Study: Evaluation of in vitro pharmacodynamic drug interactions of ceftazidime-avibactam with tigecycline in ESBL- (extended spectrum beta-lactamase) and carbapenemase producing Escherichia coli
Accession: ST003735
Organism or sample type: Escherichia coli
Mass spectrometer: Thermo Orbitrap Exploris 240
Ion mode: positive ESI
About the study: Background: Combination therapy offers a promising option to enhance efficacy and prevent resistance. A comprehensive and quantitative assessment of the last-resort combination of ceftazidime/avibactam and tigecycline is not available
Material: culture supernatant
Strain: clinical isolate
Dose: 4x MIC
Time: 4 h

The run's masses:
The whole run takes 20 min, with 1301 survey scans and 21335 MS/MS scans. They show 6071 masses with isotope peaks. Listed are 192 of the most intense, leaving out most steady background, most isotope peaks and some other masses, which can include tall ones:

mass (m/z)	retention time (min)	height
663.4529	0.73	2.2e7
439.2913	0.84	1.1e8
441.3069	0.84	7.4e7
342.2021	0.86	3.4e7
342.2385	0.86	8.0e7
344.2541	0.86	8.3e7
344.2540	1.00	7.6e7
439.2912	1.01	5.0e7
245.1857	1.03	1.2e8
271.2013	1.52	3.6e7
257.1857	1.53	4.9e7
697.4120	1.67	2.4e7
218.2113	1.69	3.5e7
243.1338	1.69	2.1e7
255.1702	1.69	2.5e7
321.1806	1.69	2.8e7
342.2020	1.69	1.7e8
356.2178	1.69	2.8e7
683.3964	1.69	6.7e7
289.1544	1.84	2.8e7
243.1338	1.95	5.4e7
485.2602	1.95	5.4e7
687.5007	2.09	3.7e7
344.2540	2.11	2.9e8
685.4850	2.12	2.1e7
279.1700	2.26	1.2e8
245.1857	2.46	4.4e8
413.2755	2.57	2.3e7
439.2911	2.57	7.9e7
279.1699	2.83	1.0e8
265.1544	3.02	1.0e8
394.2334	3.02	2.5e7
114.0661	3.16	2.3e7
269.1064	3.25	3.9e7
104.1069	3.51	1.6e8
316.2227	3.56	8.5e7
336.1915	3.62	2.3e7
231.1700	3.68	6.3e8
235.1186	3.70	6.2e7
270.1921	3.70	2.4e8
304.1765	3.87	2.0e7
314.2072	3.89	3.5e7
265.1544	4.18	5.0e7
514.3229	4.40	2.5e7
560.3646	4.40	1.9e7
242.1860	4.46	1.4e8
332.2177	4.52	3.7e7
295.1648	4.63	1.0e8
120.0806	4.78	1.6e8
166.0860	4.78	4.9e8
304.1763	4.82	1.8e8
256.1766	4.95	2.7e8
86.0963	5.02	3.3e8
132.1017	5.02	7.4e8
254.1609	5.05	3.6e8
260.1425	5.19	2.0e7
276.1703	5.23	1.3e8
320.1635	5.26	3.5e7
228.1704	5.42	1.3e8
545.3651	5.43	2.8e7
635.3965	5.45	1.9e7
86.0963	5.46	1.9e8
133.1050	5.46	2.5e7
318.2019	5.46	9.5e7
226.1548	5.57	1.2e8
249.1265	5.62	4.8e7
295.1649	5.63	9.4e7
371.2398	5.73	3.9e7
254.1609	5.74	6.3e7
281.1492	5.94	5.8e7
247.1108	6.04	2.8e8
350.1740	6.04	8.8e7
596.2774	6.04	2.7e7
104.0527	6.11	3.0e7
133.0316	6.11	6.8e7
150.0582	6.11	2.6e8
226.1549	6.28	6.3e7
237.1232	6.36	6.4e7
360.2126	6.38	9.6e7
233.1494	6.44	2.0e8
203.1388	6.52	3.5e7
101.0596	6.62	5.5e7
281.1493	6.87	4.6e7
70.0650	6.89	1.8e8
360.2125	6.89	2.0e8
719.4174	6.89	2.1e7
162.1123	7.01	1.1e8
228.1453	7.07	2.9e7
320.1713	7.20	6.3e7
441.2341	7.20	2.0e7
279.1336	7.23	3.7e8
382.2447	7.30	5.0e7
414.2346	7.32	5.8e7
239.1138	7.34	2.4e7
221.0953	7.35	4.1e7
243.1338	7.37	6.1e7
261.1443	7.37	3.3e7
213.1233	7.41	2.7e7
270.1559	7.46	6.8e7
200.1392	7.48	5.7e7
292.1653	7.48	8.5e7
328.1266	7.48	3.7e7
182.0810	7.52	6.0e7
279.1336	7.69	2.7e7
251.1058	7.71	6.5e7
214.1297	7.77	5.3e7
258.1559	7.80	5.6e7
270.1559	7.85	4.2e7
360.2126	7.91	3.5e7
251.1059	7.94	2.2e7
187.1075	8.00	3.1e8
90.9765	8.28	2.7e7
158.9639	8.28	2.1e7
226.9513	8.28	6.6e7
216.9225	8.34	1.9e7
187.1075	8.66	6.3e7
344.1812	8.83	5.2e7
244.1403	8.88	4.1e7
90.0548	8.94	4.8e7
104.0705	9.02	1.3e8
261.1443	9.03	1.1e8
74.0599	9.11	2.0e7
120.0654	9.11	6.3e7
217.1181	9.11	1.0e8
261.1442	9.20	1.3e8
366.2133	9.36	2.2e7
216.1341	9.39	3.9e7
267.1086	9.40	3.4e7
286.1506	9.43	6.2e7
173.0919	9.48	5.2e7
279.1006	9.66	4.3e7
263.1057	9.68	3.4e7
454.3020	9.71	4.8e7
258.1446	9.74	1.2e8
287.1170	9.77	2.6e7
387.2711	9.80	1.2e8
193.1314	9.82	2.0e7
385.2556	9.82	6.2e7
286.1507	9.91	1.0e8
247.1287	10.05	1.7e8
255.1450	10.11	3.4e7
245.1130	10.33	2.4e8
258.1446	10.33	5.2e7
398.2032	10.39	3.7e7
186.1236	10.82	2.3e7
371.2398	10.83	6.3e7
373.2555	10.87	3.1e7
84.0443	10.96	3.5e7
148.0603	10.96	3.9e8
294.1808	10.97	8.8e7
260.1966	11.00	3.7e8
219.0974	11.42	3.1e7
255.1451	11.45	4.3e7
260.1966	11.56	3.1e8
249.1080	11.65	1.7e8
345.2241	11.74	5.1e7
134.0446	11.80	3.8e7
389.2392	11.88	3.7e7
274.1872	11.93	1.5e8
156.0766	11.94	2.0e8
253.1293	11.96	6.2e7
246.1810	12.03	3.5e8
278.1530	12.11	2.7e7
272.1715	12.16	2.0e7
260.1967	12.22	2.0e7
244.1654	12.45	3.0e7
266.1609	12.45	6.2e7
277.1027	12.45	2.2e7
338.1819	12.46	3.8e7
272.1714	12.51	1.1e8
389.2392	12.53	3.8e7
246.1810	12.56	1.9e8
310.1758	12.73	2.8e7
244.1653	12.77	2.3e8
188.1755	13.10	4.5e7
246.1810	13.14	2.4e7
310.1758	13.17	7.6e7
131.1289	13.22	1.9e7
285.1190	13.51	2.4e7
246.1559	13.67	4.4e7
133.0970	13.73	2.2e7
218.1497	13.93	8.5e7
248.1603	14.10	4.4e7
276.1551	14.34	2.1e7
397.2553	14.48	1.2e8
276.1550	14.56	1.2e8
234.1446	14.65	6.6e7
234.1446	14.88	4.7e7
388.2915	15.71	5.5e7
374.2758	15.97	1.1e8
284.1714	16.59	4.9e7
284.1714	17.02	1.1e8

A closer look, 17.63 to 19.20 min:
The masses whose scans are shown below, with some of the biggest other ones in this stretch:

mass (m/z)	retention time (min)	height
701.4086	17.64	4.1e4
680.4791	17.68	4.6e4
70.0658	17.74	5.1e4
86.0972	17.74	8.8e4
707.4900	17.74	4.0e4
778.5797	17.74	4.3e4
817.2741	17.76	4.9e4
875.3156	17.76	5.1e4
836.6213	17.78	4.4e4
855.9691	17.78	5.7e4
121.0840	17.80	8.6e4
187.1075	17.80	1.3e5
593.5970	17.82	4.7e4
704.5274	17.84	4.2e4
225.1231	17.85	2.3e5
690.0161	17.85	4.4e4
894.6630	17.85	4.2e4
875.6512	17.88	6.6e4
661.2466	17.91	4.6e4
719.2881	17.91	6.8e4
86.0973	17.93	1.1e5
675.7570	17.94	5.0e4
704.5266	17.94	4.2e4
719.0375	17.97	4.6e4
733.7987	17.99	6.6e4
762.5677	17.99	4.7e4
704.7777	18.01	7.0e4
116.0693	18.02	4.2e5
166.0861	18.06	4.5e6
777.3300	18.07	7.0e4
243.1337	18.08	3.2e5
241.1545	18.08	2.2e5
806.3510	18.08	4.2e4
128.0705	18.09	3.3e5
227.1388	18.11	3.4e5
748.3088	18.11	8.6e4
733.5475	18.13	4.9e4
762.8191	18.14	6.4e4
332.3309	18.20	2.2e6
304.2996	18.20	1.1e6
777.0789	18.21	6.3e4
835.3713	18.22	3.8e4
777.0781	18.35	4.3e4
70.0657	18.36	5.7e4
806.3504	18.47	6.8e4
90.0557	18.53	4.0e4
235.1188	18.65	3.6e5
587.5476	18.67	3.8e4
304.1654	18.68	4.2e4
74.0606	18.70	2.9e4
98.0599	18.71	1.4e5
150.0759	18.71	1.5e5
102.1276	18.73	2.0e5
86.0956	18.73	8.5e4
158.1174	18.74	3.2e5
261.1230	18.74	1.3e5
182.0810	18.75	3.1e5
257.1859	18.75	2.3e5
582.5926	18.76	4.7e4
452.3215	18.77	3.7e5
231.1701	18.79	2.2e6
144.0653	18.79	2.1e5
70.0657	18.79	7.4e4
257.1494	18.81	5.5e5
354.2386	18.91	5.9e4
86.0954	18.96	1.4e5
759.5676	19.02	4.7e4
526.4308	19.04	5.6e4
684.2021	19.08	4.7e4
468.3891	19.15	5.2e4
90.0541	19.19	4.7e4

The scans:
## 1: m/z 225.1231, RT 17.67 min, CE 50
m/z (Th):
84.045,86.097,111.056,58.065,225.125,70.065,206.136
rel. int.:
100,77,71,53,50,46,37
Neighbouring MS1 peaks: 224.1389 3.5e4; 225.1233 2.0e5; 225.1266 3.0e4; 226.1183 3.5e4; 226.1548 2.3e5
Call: Composition C11H17N2O3+; not identified further.
Fragment ions: m/z 58.065 C3H8N+; m/z 70.065 C4H8N+; m/z 84.045 C4H6NO+; m/z 86.097 C5H12N+; m/z 111.056 C5H7N2O+; m/z 225.125 C11H17N2O3+ (precursor)

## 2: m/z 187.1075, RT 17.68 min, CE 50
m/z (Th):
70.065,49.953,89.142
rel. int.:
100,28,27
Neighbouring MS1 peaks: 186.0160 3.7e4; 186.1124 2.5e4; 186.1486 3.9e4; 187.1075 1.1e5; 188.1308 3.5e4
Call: Likely formula C8H14N2O3 ([M+H]+, ion C8H15N2O3+).
Fragment ions: m/z 70.065 C4H8N+
Ranked candidates for C8H14N2O3 [M+H]+: Alanyl-proline, CC(N)C(=O)N1CCCC1C(=O)O: 0.05; Methyl prolylglycinate, COC(=O)CNC(=O)C1CCCN1: 0.05; none of these: 0.90

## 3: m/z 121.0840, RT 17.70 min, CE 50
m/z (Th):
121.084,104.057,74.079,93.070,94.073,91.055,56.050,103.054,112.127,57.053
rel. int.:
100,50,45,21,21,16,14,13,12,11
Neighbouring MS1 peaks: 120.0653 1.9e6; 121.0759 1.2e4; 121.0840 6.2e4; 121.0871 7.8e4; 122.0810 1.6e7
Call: Composition C8H10N+; not identified further. The selected precursor is its M+1 isotope peak. The spectrum may be mixed.

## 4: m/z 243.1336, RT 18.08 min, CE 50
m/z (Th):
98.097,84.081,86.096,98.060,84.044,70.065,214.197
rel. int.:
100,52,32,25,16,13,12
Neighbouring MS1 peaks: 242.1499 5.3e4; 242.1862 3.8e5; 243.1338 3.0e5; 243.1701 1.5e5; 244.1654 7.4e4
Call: Composition C11H19N2O4+; not identified further.
Fragment ions: m/z 70.065 C4H8N+; m/z 84.044 C4H6NO+; m/z 84.081 C5H10N+; m/z 86.096 C5H12N+; m/z 98.060 C5H8NO+; m/z 98.097 C6H12N+

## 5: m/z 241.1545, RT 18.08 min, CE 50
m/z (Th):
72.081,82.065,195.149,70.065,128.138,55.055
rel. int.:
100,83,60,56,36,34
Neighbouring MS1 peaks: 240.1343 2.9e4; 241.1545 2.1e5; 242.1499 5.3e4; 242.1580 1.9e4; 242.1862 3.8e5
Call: Composition C12H21N2O3+; not identified further.
Fragment ions: m/z 55.055 C4H7+; m/z 70.065 C4H8N+; m/z 72.081 C4H10N+; m/z 82.065 C5H8N+; m/z 195.149 C11H19N2O+

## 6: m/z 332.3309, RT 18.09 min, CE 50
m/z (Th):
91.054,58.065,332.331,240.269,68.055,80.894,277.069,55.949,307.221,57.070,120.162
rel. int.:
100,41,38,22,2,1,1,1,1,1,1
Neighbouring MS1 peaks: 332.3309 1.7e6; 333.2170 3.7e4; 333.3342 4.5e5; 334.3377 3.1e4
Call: Benzyl-dimethyl-tetradecylammonium, CCCCCCCCCCCCCC[N+](C)(C)Cc1ccccc1 or a close isomer (C23H42N, [M]+).
Fragment ions: m/z 58.065 C3H8N+; m/z 91.054 C7H7+; m/z 240.269 C16H34N+; m/z 332.331 C23H42N+ (precursor)

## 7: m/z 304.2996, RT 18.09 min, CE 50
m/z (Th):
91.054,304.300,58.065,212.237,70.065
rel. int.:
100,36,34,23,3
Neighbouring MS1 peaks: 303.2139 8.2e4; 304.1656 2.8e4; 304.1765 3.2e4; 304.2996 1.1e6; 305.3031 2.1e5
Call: Benzododecinium, CCCCCCCCCCCC[N+](C)(C)Cc1ccccc1 or a close isomer (C21H38N, [M]+).
Fragment ions: m/z 58.065 C3H8N+; m/z 91.054 C7H7+; m/z 212.237 C14H30N+; m/z 304.300 C21H38N+ (precursor)

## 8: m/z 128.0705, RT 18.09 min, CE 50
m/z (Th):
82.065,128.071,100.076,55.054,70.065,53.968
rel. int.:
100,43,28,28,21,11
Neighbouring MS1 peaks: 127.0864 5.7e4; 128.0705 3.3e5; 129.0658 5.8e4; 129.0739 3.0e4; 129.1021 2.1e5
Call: Likely formula C6H9NO2 ([M+H]+, ion C6H10NO2+). Likely class: Carboxylic acids and derivatives.
Fragment ions: m/z 55.054 C4H7+; m/z 70.065 C4H8N+; m/z 82.065 C5H8N+; m/z 100.076 C5H10NO+; m/z 128.071 C6H10NO2+ (precursor)

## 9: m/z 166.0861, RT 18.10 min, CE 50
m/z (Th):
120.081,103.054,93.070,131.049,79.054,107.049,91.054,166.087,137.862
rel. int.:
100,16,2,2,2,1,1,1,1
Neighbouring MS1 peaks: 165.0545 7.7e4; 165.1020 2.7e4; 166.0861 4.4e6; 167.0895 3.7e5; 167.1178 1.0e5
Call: [M+H]+, C9H11NO2, NC(Cc1ccccc1)C(=O)O, Phenylalanine [level 2].
Fragment ions: m/z 79.054 C6H7+; m/z 91.054 C7H7+; m/z 93.070 C7H9+; m/z 103.054 C8H7+; m/z 107.049 C7H7O+; m/z 120.081 C8H10N+; m/z 131.049 C9H7O+; m/z 166.087 C9H12NO2+ (precursor)

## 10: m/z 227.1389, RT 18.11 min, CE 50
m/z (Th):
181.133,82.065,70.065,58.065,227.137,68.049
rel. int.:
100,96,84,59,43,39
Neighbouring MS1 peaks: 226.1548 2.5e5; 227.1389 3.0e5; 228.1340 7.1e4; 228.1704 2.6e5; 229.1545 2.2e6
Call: Likely formula C11H18N2O3 ([M+H]+, ion C11H19N2O3+).
Fragment ions: m/z 58.065 C3H8N+; m/z 68.049 C4H6N+; m/z 70.065 C4H8N+; m/z 82.065 C5H8N+; m/z 181.133 C10H17N2O+; m/z 227.137 C11H19N2O3+ (precursor)

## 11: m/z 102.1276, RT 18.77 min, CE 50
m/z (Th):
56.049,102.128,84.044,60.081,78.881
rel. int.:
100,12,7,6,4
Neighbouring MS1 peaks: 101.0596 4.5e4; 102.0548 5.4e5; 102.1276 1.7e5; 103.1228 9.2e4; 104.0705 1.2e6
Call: Composition C6H16N+; not identified further. The spectrum may be mixed.

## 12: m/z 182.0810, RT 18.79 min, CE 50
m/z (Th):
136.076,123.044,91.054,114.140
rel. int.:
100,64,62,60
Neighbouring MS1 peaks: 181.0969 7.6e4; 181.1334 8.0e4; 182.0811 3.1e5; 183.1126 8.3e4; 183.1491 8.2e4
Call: Likely formula C9H11NO3 ([M+H]+, ion C9H12NO3+).
Fragment ions: m/z 91.054 C7H7+; m/z 123.044 C7H7O2+; m/z 136.076 C8H10NO+
Ranked candidates for C9H11NO3 [M+H]+: 3-Hydroxyphenylalanine, NC(Cc1cccc(O)c1)C(=O)O: 0.37; Tyrosine, NC(Cc1ccc(O)cc1)C(=O)O: 0.10; none of these: 0.53

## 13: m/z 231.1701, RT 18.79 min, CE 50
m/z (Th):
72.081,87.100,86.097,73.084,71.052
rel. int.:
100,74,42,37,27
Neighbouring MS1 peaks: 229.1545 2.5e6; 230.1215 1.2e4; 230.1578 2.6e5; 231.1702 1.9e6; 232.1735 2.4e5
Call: [M+H]+ of C11H22N2O3; a weak lead is ValylIsoleucine, CCC(C)C(NC(=O)C(N)C(C)C)C(=O)O or something close to it.
Fragment ions: m/z 72.081 C4H10N+; m/z 86.097 C5H12N+
Ranked candidates for C11H22N2O3 [M+H]+: ValylIsoleucine, CCC(C)C(NC(=O)C(N)C(C)C)C(=O)O: 0.29; Valylleucine, CC(C)CC(NC(=O)C(N)C(C)C)C(=O)O: 0.16; none of these: 0.55

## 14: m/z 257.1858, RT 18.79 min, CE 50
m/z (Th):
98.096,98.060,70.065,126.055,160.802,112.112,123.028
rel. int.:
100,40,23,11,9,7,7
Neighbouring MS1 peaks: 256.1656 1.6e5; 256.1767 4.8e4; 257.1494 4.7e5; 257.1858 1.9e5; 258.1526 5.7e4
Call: Tentative composition C13H25N2O3+. The spectrum may be mixed.
Fragment ions: m/z 70.065 C4H8N+; m/z 98.060 C5H8NO+; m/z 98.096 C6H12N+; m/z 112.112 C7H14N+; m/z 126.055 C6H8NO2+

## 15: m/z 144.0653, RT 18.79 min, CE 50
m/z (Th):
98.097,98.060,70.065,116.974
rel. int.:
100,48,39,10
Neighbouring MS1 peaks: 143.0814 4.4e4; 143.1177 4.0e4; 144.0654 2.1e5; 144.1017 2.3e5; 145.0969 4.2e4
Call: Composition C6H10NO3+; not identified further. The spectrum may be mixed.

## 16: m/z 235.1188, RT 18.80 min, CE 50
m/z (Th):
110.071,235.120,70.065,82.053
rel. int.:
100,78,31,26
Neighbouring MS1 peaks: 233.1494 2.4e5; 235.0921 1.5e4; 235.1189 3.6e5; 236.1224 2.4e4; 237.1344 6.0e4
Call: Likely Cyclo(his-pro), O=C1C(Cc2cnc[nH]2)N=C(O)C2CCCN12 (C11H14N4O2, [M+H]+).
Fragment ions: m/z 70.065 C4H8N+ pyrrolinium (proline/pyrrolidine immonium); m/z 110.071 C5H8N3+ histidine immonium; m/z 235.120 C11H15N4O2+ (precursor)
Ranked candidates for C11H14N4O2 [M+H]+: Cyclo(his-pro), O=C1C(Cc2cnc[nH]2)N=C(O)C2CCCN12: 0.85; none of these: 0.15

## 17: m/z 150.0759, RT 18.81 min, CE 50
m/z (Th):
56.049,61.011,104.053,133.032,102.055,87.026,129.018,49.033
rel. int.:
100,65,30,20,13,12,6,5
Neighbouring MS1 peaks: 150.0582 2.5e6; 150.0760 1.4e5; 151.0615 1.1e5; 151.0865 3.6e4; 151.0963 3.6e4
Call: Likely formula C5H11NO4 ([M+H]+, ion C5H12NO4+). Some main peaks are unassigned, so the spectrum may be mixed. The spectrum may be mixed.

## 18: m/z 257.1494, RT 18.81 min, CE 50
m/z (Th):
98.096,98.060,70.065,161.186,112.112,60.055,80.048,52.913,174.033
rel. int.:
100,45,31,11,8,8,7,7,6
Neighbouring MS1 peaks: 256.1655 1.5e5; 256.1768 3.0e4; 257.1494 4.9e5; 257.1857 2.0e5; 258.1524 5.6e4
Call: Likely formula C12H20N2O4 ([M+H]+, ion C12H21N2O4+).
Fragment ions: m/z 70.065 C4H8N+; m/z 98.060 C5H8NO+; m/z 98.096 C6H12N+; m/z 112.112 C7H14N+
Ranked candidates for C12H20N2O4 [M+H]+: CCC(C)C(NC(=O)CN1CCCC1=O)C(=O)O: 0.10; CC(C)CC(NC(=O)C1CCCN1C=O)C(=O)O (in silico): 0.06; CCC(C)C(NC(=O)C1CCCN1C=O)C(=O)O (in silico): 0.05; CC(C)CC(NC(=O)CN1CCCC1=O)C(=O)O: 0.03; none of these: 0.76

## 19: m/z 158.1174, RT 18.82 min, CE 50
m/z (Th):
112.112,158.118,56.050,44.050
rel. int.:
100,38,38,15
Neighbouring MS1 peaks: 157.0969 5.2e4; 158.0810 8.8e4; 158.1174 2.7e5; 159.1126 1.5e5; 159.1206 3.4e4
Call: Likely formula C8H15NO2 ([M+H]+, ion C8H16NO2+).
Fragment ions: m/z 44.050 C2H6N+; m/z 56.050 C3H6N+; m/z 112.112 C7H14N+; m/z 158.118 C8H16NO2+ (precursor)

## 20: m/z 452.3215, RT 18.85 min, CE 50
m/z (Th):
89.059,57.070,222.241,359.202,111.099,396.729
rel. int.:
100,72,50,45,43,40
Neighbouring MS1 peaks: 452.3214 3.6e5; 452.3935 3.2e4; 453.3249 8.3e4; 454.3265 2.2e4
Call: Composition C22H46NO8+; not identified further. This scan alone may not settle the call. Some main peaks are unassigned, so the spectrum may be mixed.

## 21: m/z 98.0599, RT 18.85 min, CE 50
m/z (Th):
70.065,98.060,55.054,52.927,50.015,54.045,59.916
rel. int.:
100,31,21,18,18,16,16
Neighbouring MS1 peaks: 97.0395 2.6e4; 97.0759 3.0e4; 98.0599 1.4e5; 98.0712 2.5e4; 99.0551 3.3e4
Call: Composition C5H8NO+; not identified further.
Fragment ions: m/z 50.015 C4H2+•; m/z 55.054 C4H7+; m/z 70.065 C4H8N+; m/z 98.060 C5H8NO+ (precursor)

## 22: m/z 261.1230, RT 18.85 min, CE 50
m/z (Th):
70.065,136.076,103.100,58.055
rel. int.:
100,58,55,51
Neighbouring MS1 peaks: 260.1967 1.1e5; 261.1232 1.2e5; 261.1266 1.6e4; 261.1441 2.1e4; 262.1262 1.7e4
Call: [M+H]+ of C14H16N2O3; a weak lead is cyclo(tyrosyl-prolyl), O=C1NC(Cc2ccc(O)cc2)C(=O)N2CCCC12 or something close to it.
Fragment ions: m/z 70.065 C4H8N+; m/z 136.076 C8H10NO+
Ranked candidates for C14H16N2O3 [M+H]+: cyclo(tyrosyl-prolyl), O=C1NC(Cc2ccc(O)cc2)C(=O)N2CCCC12: 0.37; none of these: 0.63

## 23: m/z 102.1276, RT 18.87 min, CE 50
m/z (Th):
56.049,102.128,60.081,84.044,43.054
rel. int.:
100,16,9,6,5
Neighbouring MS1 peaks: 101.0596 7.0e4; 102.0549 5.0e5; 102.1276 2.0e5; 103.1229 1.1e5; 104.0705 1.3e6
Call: Composition C6H16N+; not identified further. The spectrum may be mixed.

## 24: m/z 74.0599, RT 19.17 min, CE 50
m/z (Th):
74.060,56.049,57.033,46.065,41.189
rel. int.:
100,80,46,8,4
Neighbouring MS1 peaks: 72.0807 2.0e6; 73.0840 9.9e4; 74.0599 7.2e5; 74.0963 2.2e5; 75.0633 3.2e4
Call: Likely formula C3H7NO ([M+H]+, ion C3H8NO+).
Fragment ions: m/z 46.065 C2H8N+; m/z 56.049 C3H6N+; m/z 57.033 C3H5O+; m/z 74.060 C3H8NO+ (precursor)
Ranked candidates for C3H7NO [M+H]+: Aminoacetone, CC(=O)CN: 0.39; Propanamide, CCC(N)=O: 0.09; 2-aminoprop-2-en-1-ol, C=C(N)CO: 0.03; none of these: 0.49

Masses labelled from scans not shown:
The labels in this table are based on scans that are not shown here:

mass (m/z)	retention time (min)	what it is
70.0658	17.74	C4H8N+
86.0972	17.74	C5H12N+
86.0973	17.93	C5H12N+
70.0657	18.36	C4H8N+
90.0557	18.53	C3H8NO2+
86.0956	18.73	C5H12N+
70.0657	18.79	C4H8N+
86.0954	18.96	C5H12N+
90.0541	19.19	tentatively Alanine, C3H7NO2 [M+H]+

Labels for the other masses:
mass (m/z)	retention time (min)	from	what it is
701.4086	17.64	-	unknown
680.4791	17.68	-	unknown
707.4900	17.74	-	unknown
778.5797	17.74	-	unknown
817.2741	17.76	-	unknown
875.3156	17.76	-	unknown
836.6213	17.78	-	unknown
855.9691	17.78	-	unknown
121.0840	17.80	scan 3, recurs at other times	perhaps an isotope peak of C8H10N+ (perhaps background, or a peak's tail)
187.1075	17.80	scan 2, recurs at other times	probably C8H14N2O3 [M+H]+ (perhaps background, or a peak's tail)
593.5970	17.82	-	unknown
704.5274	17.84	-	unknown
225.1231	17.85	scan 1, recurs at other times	C11H17N2O3+ (perhaps background, or a peak's tail)
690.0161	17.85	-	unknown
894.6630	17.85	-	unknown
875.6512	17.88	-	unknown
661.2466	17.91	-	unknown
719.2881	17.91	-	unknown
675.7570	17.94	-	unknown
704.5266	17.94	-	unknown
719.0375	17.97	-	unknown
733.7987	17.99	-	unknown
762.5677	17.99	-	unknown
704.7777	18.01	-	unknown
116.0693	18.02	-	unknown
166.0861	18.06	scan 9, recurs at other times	putatively Phenylalanine, C9H11NO2 [M+H]+ (perhaps background, or a peak's tail)
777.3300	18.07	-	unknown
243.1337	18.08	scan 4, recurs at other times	C11H19N2O4+ (perhaps background, or a peak's tail)
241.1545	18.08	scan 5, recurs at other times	C12H21N2O3+ (perhaps background, or a peak's tail)
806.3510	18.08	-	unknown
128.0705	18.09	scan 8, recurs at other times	probably C6H9NO2 [M+H]+ (perhaps background, or a peak's tail)
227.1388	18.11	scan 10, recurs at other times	probably C11H18N2O3 [M+H]+ (perhaps background, or a peak's tail)
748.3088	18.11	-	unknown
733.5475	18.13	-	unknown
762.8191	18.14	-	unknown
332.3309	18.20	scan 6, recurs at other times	Benzyl-dimethyl-tetradecylammonium or an isomer, C23H42N [M]+, usually a lab contaminant (perhaps background, or a peak's tail)
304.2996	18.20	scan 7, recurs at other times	Benzododecinium or an isomer, C21H38N [M]+, usually a lab contaminant (perhaps background, or a peak's tail)
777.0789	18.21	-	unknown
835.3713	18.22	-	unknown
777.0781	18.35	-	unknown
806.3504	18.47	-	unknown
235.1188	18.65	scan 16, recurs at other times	likely Cyclo(his-pro), C11H14N4O2 [M+H]+ (perhaps background, or a peak's tail)
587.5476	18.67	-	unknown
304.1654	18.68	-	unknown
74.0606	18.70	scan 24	probably C3H7NO [M+H]+
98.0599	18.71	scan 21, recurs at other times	C5H8NO+ (perhaps background, or a peak's tail)
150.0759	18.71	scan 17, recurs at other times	probably C5H11NO4 [M+H]+ (the spectrum may be mixed) (perhaps background, or a peak's tail)
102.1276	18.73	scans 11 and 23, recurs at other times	probably C6H16N+ (the spectrum may be mixed) (perhaps background, or a peak's tail)
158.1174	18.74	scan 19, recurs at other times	probably C8H15NO2 [M+H]+ (perhaps background, or a peak's tail)
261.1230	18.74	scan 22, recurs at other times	tentatively cyclo(tyrosyl-prolyl) or an isomer, C14H16N2O3 [M+H]+ (perhaps background, or a peak's tail)
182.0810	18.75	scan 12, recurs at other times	probably C9H11NO3 [M+H]+ (perhaps background, or a peak's tail)
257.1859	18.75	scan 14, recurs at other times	tentatively C13H25N2O3+ (the spectrum may be mixed) (perhaps background, or a peak's tail)
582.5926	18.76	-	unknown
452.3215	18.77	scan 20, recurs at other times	probably C22H46NO8+ (the spectrum may be mixed) (perhaps background, or a peak's tail)
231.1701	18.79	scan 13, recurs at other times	tentatively ValylIsoleucine or an isomer, C11H22N2O3 [M+H]+ (perhaps background, or a peak's tail)
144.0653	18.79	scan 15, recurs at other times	probably C6H10NO3+ (the spectrum may be mixed) (perhaps background, or a peak's tail)
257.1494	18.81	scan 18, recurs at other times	probably C12H20N2O4 [M+H]+ (perhaps background, or a peak's tail)
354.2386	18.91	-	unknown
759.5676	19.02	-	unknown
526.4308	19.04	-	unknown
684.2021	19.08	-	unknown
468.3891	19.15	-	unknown